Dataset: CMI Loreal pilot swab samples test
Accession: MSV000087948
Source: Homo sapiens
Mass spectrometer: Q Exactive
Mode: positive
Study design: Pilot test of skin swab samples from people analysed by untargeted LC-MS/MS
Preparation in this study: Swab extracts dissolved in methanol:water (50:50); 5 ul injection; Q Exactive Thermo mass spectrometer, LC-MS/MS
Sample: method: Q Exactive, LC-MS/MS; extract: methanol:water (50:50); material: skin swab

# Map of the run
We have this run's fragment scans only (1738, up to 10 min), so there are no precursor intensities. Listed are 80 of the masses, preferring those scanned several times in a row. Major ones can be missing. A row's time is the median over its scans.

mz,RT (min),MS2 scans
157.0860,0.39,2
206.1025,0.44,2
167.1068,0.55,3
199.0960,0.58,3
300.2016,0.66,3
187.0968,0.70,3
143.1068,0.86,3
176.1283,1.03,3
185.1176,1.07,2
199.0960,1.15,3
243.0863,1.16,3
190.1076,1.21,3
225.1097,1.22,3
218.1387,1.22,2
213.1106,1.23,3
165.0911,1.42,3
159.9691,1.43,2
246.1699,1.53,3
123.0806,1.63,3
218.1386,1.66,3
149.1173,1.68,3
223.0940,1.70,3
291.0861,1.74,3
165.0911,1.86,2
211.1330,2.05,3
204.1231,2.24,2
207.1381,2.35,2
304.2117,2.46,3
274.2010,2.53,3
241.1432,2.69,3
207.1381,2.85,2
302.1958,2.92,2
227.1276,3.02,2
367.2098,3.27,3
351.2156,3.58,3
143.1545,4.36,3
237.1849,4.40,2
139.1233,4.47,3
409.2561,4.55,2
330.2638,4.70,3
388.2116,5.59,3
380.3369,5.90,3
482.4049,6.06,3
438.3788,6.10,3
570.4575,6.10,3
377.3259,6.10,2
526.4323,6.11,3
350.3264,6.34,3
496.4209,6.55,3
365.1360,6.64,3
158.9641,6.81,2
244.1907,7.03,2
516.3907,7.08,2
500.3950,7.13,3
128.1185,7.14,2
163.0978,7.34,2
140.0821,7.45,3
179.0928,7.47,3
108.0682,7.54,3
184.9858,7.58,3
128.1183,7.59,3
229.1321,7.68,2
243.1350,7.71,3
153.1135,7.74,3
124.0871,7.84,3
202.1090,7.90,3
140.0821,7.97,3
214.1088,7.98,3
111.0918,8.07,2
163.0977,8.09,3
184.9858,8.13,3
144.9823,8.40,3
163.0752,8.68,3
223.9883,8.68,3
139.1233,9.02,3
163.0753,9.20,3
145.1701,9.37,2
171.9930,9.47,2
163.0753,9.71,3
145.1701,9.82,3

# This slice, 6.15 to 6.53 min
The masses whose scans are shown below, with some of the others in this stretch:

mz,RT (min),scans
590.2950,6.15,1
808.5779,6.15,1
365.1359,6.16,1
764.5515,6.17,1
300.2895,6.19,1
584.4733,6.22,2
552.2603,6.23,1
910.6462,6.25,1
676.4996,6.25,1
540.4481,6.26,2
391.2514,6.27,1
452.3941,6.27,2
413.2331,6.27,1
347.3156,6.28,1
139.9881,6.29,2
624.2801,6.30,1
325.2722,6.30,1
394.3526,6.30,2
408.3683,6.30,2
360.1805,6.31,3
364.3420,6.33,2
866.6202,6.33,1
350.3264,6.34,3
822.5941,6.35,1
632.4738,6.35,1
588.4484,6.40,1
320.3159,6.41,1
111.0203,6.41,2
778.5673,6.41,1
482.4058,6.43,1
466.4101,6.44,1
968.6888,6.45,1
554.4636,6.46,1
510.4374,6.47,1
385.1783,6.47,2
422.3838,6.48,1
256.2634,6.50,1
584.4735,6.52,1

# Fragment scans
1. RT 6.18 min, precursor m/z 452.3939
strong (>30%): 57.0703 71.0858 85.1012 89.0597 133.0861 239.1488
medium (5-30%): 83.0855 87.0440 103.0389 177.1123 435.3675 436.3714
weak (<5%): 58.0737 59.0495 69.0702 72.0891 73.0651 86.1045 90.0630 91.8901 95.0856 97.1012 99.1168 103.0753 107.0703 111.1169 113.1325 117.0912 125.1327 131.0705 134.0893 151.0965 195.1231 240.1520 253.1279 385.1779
Tentatively CCCCCCCCCCCCCCOCCOCCOCCOCCOCCO or a related isomer (C24H50O6, [M+NH4]+). Estimated probability 0.56.
Fragment ions: 435.3675 C24H51O6+ (NH3 lost); 239.1488 C10H23O6+; 151.0965 C6H15O4+; 103.0389 C4H7O3+; 87.0440 C4H7O2+; 85.1012 C6H13+; 83.0855 C6H11+; 71.0858 C5H11+; 69.0702 C5H9+; 57.0703 C4H9+

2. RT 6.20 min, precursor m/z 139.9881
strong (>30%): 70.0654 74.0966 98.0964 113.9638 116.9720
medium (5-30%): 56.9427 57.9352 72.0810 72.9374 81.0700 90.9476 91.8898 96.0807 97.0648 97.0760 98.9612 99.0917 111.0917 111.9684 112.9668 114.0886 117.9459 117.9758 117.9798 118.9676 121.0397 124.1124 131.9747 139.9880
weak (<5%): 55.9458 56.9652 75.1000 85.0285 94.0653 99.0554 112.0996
Not annotated.

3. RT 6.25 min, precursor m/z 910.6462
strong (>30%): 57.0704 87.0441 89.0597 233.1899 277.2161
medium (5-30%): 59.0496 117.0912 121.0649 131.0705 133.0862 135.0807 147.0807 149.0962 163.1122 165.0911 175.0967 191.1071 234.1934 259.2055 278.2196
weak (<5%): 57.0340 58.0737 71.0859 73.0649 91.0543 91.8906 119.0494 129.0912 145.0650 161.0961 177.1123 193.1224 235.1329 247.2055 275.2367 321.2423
Best ion formula, uncertain: C47H92NO15+. Estimated probability 0.51.
Fragment ions: 277.2161 C18H29O2+; 259.2055 C18H27O+; 233.1899 C16H25O+; 193.1224 C12H17O2+; 191.1071 C12H15O2+; 175.0967 C8H15O4+; 165.0911 C10H13O2+; 163.1122 C11H15O+; 149.0962 C10H13O+; 147.0807 C10H11O+; 135.0807 C9H11O+; 133.0862 C6H13O3+; 131.0705 C6H11O3+; 121.0649 C8H9O+; 119.0494 C8H7O+; 117.0912 C6H13O2+; 89.0597 C4H9O2+; 87.0441 C4H7O2+; 73.0649 C4H9O+; 59.0496 C3H7O+; 57.0704 C4H9+

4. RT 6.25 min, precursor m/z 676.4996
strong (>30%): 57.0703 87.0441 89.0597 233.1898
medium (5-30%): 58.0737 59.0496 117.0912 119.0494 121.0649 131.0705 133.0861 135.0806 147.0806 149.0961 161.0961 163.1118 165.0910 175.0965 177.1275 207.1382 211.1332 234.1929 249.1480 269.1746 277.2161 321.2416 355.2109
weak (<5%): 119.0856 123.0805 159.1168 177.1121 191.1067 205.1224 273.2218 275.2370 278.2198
Likely formula C36H66O10 ([M+NH4]+, ion C36H70NO10+). Estimated probability 0.90.
Possible structures for C36H66O10 [M+NH4]+ (probability): CCCCCCCCCCCCc1ccc(OCCOCCOCCOCCOCCOCCOCCOCCOCCO)cc1 (0.07); CCCCOCCOCCOCCOCCOCCOCCOCCOCCOCCOc1ccc(C(C)(C)CC(C)(C)C)cc1 (in silico) (0.05); CCCCCCCCc1ccc(OCCOCCOCCOCCOCCOCCOCCOCCOCCOCCCC)cc1 (0.04); other (0.84)
Fragment ions: 355.2109 C19H31O6+; 321.2416 C20H33O3+; 277.2161 C18H29O2+; 269.1746 C15H25O4+; 249.1480 C15H21O3+; 233.1898 C16H25O+; 211.1332 C12H19O3+; 207.1382 C13H19O2+; 177.1275 C12H17O+; 175.0965 C8H15O4+; 165.0910 C10H13O2+; 163.1118 C11H15O+; 161.0961 C11H13O+; 149.0961 C10H13O+; 147.0806 C10H11O+; 135.0806 C9H11O+; 131.0705 C6H11O3+; 121.0649 C8H9O+; 119.0494 C8H7O+; 117.0912 C6H13O2+; 87.0441 C4H7O2+; 59.0496 C3H7O+; 57.0703 C4H9+

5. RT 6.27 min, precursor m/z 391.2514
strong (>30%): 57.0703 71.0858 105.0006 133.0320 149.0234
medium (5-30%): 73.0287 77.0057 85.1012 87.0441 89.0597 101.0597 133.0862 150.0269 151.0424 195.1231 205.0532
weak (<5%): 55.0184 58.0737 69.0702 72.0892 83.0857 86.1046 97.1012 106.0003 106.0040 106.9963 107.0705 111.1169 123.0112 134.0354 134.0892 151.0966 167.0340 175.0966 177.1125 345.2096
Tentative formulas, best first: C20H39O5S+ 0.58. If right, neutral C20H38O5S, [M+H]+. If C20H39O5S+: assigned product ions: 205.0532 C8H13O4S+, 195.1231 C8H19O5+, 151.0424 C5H11O3S+, 133.0320 C5H9O2S+, 105.0006 C3H5O2S+, 101.0597 C5H9O2+, 87.0441 C4H7O2+, 85.1012 C6H13+, 77.0057 C2H5OS+, 73.0287 C3H5O2+, 71.0858 C5H11+, 57.0703 C4H9+.

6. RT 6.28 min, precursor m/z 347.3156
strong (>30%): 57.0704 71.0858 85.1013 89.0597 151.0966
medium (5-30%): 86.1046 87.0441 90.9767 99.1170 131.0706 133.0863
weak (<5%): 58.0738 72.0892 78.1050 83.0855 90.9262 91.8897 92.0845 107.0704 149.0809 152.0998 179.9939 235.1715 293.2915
Tentatively 2-[2-(2-tetradecoxyethoxy)ethoxy]ethanol, CCCCCCCCCCCCCCOCCOCCOCCO or a related isomer (C20H42O4, [M+H]+). Estimated probability 0.69. Likely class: Organooxygen compounds.
Fragment ions: 151.0966 C6H15O4+ (C14H28 lost); 131.0706 C6H11O3+; 99.1170 C7H15+; 87.0441 C4H7O2+; 85.1013 C6H13+; 71.0858 C5H11+; 57.0704 C4H9+

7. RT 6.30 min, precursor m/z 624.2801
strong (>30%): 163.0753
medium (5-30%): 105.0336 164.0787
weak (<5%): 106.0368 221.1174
Likely formula C34H38O10 ([M+NH4]+, ion C34H42NO10+). Estimated probability 0.97. Likely class: Benzene and substituted derivatives.
Fragment ions: 163.0753 C10H11O2+; 105.0336 C7H5O+

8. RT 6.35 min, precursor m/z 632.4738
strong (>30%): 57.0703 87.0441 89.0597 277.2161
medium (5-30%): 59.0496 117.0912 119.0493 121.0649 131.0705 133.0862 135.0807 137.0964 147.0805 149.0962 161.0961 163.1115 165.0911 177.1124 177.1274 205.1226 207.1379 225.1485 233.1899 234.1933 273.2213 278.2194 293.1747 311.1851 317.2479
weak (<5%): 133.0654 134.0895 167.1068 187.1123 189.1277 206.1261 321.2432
Likely formula C34H62O9 ([M+NH4]+, ion C34H66NO9+). Estimated probability 0.95.
Fragment ions: 317.2479 C21H33O2+; 311.1851 C17H27O5+; 293.1747 C17H25O4+; 277.2161 C18H29O2+; 273.2213 C19H29O+; 233.1899 C16H25O+; 225.1485 C13H21O3+; 207.1379 C13H19O2+; 205.1226 C13H17O2+; 189.1277 C13H17O+; 177.1274 C12H17O+; 165.0911 C10H13O2+; 163.1115 C11H15O+; 161.0961 C11H13O+; 149.0962 C10H13O+; 147.0805 C10H11O+; 137.0964 C9H13O+; 135.0807 C9H11O+; 131.0705 C6H11O3+; 121.0649 C8H9O+; 119.0493 C8H7O+; 117.0912 C6H13O2+; 87.0441 C4H7O2+; 59.0496 C3H7O+; 57.0703 C4H9+

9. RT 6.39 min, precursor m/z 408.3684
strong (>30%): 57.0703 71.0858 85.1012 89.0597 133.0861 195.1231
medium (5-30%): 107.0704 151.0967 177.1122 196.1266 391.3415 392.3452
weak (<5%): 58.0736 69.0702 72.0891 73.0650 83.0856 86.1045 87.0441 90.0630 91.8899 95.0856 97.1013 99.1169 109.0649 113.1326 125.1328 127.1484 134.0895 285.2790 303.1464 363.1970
Tentatively 2-[2-[2-(2-tetradecoxyethoxy)ethoxy]ethoxy]ethanol, CCCCCCCCCCCCCCOCCOCCOCCOCCO or a related isomer (C22H46O5, [M+NH4]+). Estimated probability 0.69.
Fragment ions: 391.3415 C22H47O5+ (NH3 lost); 195.1231 C8H19O5+; 151.0967 C6H15O4+; 107.0704 C4H11O3+; 85.1012 C6H13+; 71.0858 C5H11+; 57.0703 C4H9+

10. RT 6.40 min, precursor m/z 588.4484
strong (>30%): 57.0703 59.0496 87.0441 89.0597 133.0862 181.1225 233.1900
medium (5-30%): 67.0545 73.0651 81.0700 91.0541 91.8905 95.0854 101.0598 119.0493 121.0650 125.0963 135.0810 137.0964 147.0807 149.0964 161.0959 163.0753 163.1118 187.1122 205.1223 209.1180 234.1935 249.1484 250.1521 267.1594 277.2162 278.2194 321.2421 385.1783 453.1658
Best ion formula, uncertain: C32H62NO8+. The call may need more than this one scan. Estimated probability 0.71.
Fragment ions: 321.2421 C20H33O3+; 277.2162 C18H29O2+; 267.1594 C15H23O4+; 249.1484 C15H21O3+; 233.1900 C16H25O+; 209.1180 C12H17O3+; 205.1223 C13H17O2+; 187.1122 C13H15O+; 181.1225 C11H17O2+; 163.1118 C11H15O+; 163.0753 C10H11O2+; 161.0959 C11H13O+; 149.0964 C10H13O+; 147.0807 C10H11O+; 137.0964 C9H13O+; 135.0810 C9H11O+; 125.0963 C8H13O+; 121.0650 C8H9O+; 119.0493 C8H7O+; 101.0598 C5H9O2+; 95.0854 C7H11+; 91.0541 C7H7+; 87.0441 C4H7O2+; 81.0700 C6H9+; 73.0651 C4H9O+; 67.0545 C5H7+; 59.0496 C3H7O+; 57.0703 C4H9+

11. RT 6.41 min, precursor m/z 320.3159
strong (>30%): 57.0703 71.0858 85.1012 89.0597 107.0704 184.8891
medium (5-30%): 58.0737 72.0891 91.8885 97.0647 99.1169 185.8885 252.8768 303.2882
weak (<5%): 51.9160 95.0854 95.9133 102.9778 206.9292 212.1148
Likely formula C18H38O3 ([M+NH4]+, ion C18H42NO3+). Estimated probability 0.84. Likely class: Organooxygen compounds.
Possible structures for C18H38O3 [M+NH4]+ (probability): 1-(1-dodecoxypropan-2-yloxy)propan-2-ol, CCCCCCCCCCCCOCC(C)OCC(C)O (0.24); other (0.76)
Fragment ions: 107.0704 C4H11O3+; 99.1169 C7H15+; 97.0647 C6H9O+; 95.0854 C7H11+; 85.1012 C6H13+; 71.0858 C5H11+; 57.0703 C4H9+

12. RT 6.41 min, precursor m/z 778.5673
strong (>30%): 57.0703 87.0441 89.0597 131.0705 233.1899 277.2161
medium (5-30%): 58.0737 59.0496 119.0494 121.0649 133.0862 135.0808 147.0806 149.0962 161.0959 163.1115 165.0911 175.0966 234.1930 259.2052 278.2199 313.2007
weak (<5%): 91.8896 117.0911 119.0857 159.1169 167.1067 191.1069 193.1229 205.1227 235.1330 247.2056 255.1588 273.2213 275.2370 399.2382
Best ion formula, uncertain: C41H80NO12+. Estimated probability 0.80.
Fragment ions: 399.2382 C21H35O7+; 313.2007 C17H29O5+; 277.2161 C18H29O2+; 259.2052 C18H27O+; 247.2056 C17H27O+; 233.1899 C16H25O+; 205.1227 C13H17O2+; 193.1229 C12H17O2+; 175.0966 C8H15O4+; 167.1067 C10H15O2+; 165.0911 C10H13O2+; 163.1115 C11H15O+; 161.0959 C11H13O+; 159.1169 C12H15+; 149.0962 C10H13O+; 147.0806 C10H11O+; 135.0808 C9H11O+; 131.0705 C6H11O3+; 121.0649 C8H9O+; 119.0857 C9H11+; 119.0494 C8H7O+; 117.0911 C6H13O2+; 87.0441 C4H7O2+; 59.0496 C3H7O+; 57.0703 C4H9+

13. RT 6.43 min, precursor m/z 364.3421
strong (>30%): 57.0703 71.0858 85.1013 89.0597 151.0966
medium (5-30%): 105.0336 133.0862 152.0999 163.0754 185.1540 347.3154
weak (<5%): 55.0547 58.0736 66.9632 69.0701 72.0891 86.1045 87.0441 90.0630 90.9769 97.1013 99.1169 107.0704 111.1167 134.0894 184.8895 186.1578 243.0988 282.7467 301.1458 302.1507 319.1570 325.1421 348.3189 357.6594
Elutes with scan 6, and together they fit one molecule, C20H42O4, as [M+H]+ there and [M+NH4]+ here. The ion is then C20H46NO4+.
Possible structures for C20H42O4 [M+NH4]+ (probability): 2-[2-(2-tetradecoxyethoxy)ethoxy]ethanol, CCCCCCCCCCCCCCOCCOCCOCCO (0.44); other (0.56)
Fragment ions: 347.3154 C20H43O4+ (NH3 lost); 185.1540 C11H21O2+; 151.0966 C6H15O4+; 107.0704 C4H11O3+; 85.1013 C6H13+; 71.0858 C5H11+; 57.0703 C4H9+

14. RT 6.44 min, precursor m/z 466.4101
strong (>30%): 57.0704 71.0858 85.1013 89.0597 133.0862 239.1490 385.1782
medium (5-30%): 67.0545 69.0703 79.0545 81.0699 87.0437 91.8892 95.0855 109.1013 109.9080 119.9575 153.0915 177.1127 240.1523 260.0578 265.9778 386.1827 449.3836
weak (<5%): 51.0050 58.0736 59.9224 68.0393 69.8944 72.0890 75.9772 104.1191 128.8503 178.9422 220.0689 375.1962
Likely formula C25H52O6 ([M+NH4]+, ion C25H56NO6+). Estimated probability 0.91.
Fragment ions: 449.3836 C25H53O6+ (NH3 lost); 239.1490 C10H23O6+; 153.0915 C9H13O2+; 109.1013 C8H13+; 95.0855 C7H11+; 87.0437 C4H7O2+; 85.1013 C6H13+; 81.0699 C6H9+; 79.0545 C6H7+; 71.0858 C5H11+; 69.0703 C5H9+; 67.0545 C5H7+; 57.0704 C4H9+

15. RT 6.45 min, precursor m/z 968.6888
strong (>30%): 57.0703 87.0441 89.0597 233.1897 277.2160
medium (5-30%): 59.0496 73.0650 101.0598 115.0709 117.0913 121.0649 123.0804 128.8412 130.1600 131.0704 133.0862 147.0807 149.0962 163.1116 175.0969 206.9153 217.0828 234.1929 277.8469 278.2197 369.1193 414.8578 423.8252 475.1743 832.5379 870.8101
Low-mass fragments fit 163.1116 C11H15O+, 149.0962 C10H13O+, 133.0862 C6H13O3+, 131.0704 C6H11O3+, 123.0804 C8H11O+, 121.0649 C8H9O+, 117.0913 C6H13O2+, 101.0598 C5H9O2+, 89.0597 C4H9O2+, 87.0441 C4H7O2+, 73.0650 C4H9O+, 59.0496 C3H7O+, 57.0703 C4H9+. Often a marker: 133.0862 (polyethylene glycol unit), 89.0597 (polyethylene glycol unit); isomers are possible.

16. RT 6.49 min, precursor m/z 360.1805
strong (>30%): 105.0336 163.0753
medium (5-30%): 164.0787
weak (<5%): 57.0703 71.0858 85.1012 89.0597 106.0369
Likely Di(propylene glycol) dibenzoate, CC(COCC(C)OC(=O)c1ccccc1)OC(=O)c1ccccc1 or a close isomer (C20H22O5, [M+NH4]+). Estimated probability 0.83.
Possible structures for C20H22O5 [M+NH4]+ (probability): Di(propylene glycol) dibenzoate, CC(COCC(C)OC(=O)c1ccccc1)OC(=O)c1ccccc1 (0.43); 2-(2-benzoyloxypropoxy)propyl benzoate, CC(COC(=O)c1ccccc1)OCC(C)OC(=O)c1ccccc1 (0.14); 2-(1-benzoyloxypropan-2-yloxy)propyl benzoate, CC(COC(=O)c1ccccc1)OC(C)COC(=O)c1ccccc1 (0.06); 3-(3-benzoyloxypropoxy)propyl benzoate, O=C(OCCCOCCCOC(=O)c1ccccc1)c1ccccc1 (0.04); other (0.33)
Fragment ions: 163.0753 C10H11O2+ (C10H15NO3 lost); 105.0336 C7H5O+

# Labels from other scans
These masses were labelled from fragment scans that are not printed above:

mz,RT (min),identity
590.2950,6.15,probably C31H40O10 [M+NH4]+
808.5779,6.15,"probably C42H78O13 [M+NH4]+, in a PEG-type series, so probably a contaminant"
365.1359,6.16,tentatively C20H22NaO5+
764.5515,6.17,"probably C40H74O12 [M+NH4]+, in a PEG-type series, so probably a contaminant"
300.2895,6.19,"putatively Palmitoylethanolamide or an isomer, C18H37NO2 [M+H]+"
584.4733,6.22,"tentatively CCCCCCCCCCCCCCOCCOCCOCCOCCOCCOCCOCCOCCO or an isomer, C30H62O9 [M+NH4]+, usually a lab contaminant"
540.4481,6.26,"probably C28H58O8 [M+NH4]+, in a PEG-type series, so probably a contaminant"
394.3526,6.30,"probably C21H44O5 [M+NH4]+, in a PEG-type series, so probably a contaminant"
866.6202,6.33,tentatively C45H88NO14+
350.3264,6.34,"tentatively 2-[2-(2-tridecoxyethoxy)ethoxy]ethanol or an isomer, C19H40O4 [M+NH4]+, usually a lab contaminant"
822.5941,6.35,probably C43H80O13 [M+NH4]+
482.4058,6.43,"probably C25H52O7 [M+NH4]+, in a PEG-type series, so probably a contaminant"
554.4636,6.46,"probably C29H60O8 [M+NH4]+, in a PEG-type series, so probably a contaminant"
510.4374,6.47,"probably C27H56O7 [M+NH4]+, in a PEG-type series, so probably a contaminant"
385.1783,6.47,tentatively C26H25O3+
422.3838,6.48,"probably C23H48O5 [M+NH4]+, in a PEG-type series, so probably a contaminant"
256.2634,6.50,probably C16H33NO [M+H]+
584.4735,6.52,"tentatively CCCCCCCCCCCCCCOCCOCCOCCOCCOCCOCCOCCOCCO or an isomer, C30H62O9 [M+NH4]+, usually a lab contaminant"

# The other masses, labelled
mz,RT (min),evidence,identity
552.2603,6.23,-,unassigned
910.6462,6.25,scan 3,tentatively C47H92NO15+
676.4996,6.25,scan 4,"probably C36H66O10 [M+NH4]+, in a PEG-type series, so probably a contaminant"
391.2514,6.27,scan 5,unassigned
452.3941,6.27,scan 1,"tentatively CCCCCCCCCCCCCCOCCOCCOCCOCCOCCO or an isomer, C24H50O6 [M+NH4]+, usually a lab contaminant"
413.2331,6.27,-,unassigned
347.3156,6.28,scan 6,"tentatively 2-[2-(2-tetradecoxyethoxy)ethoxy]ethanol or an isomer, C20H42O4 [M+H]+, usually a lab contaminant"
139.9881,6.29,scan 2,unassigned
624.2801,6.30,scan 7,probably C34H38O10 [M+NH4]+
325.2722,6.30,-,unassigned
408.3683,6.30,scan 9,"tentatively 2-[2-[2-(2-tetradecoxyethoxy)ethoxy]ethoxy]ethanol or an isomer, C22H46O5 [M+NH4]+, usually a lab contaminant"
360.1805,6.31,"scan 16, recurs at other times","likely Di(propylene glycol) dibenzoate or an isomer, C20H22O5 [M+NH4]+, usually a lab contaminant (perhaps background, or a peak's tail)"
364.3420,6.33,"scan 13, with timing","probably [M+NH4]+ of the molecule that gives 347.3156 (tentatively 2-[2-(2-tetradecoxyethoxy)ethoxy]ethanol or an isomer), usually a lab contaminant"
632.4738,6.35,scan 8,"probably C34H62O9 [M+NH4]+, in a PEG-type series, so probably a contaminant"
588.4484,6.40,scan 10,"tentatively C32H62NO8+, in a PEG-type series, so probably a contaminant"
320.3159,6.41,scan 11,"probably C18H38O3 [M+NH4]+, in a PEG-type series, so probably a contaminant"
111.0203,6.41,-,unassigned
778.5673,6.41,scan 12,tentatively C41H80NO12+
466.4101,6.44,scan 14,"probably C25H52O6 [M+NH4]+, in a PEG-type series, so probably a contaminant"
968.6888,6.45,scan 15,unassigned

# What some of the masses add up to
- At 6.28 min, 2 masses probably come from one molecule, tentatively 2-[2-(2-tetradecoxyethoxy)ethoxy]ethanol or an isomer (C20H42O4), usually a lab contaminant: 347.3156 [M+H]+ and 364.3420 [M+NH4]+.